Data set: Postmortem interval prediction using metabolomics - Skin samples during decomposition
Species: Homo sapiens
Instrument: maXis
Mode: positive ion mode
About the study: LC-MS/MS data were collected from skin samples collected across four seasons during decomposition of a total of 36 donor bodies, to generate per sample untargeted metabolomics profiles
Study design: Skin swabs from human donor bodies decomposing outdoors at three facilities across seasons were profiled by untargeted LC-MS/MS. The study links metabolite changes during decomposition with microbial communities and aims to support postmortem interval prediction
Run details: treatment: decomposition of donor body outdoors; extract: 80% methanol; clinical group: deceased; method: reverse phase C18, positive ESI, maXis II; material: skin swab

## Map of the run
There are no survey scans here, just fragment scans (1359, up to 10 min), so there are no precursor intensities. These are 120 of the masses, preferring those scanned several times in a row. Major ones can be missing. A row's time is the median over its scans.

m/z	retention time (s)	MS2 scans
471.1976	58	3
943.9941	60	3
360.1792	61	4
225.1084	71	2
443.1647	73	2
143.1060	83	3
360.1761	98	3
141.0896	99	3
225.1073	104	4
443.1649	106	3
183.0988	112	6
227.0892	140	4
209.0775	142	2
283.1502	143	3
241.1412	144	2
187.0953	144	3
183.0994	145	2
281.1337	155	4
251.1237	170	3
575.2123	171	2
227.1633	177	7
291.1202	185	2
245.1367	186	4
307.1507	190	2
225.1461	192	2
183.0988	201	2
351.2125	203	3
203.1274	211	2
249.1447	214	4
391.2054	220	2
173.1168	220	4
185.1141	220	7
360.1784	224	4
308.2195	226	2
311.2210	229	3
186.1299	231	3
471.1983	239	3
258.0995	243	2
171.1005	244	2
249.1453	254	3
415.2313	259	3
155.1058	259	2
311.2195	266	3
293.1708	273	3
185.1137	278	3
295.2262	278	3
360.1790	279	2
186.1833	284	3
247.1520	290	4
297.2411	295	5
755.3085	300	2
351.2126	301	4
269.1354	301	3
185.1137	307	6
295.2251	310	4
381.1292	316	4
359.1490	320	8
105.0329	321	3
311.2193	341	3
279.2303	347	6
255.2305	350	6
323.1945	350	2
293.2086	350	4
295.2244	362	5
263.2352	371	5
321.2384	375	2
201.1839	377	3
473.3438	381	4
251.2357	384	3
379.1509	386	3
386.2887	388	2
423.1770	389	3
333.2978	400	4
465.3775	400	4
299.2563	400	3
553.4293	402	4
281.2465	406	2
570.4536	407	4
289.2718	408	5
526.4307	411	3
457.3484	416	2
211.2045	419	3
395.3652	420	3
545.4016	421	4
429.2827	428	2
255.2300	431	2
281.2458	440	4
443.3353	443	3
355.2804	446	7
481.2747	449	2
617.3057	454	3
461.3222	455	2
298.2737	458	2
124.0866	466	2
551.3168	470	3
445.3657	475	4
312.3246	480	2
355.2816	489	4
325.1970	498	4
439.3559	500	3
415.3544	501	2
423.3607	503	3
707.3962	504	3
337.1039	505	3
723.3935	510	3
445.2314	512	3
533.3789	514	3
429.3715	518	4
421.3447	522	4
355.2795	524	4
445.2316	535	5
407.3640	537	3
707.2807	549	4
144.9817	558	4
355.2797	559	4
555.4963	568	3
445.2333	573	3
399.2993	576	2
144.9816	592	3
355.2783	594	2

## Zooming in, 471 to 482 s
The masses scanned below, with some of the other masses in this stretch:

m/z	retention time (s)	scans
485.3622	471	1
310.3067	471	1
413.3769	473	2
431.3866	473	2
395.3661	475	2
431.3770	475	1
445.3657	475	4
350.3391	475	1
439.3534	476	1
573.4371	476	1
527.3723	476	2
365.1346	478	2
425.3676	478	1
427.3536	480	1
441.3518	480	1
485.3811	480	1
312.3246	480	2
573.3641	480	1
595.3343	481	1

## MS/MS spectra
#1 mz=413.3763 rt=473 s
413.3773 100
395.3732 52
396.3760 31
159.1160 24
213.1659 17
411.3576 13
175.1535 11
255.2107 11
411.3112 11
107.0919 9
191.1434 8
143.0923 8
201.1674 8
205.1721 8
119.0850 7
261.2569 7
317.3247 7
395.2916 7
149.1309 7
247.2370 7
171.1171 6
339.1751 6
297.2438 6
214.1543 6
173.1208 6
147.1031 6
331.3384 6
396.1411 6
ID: Ion formula C29H49O+; adduct and structure open. This scan alone may not settle the call.

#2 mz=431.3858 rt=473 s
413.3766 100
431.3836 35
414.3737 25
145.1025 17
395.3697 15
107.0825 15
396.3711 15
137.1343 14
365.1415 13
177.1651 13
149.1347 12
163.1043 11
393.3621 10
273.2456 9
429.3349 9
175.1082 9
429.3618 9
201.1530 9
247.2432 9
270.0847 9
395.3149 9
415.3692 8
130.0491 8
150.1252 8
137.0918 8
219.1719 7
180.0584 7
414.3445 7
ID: Tentative composition C29H51O2+. Estimated probability 0.83.
Peak formulas, by exact mass:
431.3836 precursor
413.3766 C29H49O+
395.3697 C29H47+
247.2432 C18H31+
177.1651 C13H21+
145.1025 C11H13+
137.1343 C10H17+

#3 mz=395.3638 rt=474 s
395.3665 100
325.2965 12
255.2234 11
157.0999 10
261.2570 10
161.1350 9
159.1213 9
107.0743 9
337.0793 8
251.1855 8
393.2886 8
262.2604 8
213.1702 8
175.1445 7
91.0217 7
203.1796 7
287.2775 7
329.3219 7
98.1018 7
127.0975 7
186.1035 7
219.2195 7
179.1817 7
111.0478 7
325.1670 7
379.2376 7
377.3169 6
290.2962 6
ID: Tentative composition C29H47+. This scan alone may not settle the call.

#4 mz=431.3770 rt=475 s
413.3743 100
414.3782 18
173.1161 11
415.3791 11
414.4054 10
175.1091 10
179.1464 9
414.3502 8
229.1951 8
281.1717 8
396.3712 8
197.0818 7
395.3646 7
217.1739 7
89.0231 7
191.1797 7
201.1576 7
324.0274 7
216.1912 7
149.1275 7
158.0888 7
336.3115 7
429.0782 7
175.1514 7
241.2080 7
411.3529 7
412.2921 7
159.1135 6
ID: Small ions: 89.0231 C3H5O3+.

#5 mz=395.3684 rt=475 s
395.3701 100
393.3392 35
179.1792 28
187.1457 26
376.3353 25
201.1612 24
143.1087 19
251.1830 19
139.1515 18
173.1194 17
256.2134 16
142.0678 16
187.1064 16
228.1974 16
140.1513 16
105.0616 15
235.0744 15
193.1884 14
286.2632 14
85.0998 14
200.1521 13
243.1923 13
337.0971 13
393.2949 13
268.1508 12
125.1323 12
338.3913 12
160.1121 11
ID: Tentative composition C29H47+. This scan alone may not settle the call. Much of the strong signal is not assigned to this ion.

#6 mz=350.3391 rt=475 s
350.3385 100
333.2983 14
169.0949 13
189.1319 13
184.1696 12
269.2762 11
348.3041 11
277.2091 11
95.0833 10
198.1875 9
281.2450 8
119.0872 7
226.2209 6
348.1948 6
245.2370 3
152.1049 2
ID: Tentative composition C23H44NO+. This scan alone may not settle the call.

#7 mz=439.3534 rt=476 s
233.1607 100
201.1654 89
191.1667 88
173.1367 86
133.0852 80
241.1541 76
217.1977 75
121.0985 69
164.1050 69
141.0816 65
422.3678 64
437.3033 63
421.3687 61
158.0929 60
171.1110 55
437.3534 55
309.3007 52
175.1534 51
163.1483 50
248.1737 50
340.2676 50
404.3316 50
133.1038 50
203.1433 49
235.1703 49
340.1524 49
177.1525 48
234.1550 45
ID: Tentative composition C30H47O2+. This scan alone may not settle the call. Much of the strong signal is not assigned to this ion.

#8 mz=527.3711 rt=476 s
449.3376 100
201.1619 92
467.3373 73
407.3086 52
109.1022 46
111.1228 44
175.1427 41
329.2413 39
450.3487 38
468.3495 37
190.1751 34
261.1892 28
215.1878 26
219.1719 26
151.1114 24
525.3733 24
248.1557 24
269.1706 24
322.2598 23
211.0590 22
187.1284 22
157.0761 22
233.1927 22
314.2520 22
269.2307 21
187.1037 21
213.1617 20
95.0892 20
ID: Ion formula C33H51O5+; adduct and structure open. This scan alone may not settle the call. Much of the strong signal is not assigned to this ion.

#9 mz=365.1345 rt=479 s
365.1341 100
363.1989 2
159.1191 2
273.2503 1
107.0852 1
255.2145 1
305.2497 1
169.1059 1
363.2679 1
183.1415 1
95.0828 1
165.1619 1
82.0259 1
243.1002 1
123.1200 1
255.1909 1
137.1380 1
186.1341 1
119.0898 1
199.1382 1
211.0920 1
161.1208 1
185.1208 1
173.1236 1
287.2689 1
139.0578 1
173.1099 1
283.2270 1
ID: Tentative composition C20H22NaO5+. This ion alone may not settle the call.

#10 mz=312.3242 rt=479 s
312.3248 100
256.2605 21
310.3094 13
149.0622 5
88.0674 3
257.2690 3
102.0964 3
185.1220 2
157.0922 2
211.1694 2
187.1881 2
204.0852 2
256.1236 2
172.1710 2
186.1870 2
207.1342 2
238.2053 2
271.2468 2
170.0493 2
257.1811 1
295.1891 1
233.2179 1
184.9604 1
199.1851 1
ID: Tentative composition C20H42NO+.

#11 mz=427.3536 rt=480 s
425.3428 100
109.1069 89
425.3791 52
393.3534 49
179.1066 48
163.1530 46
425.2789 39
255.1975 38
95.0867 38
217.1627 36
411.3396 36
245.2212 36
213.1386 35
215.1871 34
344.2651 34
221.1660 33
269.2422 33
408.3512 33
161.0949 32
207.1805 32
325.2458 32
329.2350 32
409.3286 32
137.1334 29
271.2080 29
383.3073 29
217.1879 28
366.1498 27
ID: Small ions: 137.1334 C10H17+, 95.0867 C7H11+.

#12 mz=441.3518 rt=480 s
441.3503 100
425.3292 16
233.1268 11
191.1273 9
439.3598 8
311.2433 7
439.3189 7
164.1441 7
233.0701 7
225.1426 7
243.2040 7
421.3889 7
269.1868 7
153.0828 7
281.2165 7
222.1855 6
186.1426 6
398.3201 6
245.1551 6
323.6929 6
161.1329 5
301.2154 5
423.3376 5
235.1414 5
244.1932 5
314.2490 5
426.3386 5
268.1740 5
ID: Small ions: 164.1441 C11H18N+, 161.1329 C12H17+.

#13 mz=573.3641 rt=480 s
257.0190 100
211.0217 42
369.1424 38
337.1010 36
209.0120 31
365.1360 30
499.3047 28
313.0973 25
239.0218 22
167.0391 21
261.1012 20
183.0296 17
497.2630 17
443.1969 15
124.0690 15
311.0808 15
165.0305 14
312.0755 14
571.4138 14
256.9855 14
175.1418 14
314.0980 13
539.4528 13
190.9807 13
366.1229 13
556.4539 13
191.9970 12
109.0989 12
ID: Tentative composition C30H53O10+. This scan alone may not settle the call. Much of the strong signal is not assigned to this ion.

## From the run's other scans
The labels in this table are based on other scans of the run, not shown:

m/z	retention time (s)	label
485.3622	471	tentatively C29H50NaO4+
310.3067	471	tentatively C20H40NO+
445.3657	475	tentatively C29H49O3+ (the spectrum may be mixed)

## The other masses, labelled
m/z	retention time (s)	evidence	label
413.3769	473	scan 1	probably C29H49O+
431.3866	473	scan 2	tentatively C29H51O2+
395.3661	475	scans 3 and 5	tentatively C29H47+
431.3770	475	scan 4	unknown
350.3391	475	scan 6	tentatively C23H44NO+
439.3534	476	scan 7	tentatively C30H47O2+ (the spectrum may be mixed)
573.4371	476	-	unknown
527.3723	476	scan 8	probably C33H51O5+ (the spectrum may be mixed)
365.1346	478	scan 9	tentatively C20H22NaO5+
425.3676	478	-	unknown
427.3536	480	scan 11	unknown
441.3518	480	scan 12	unknown
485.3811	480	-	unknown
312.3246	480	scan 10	tentatively C20H42NO+
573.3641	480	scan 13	tentatively C30H53O10+ (the spectrum may be mixed)
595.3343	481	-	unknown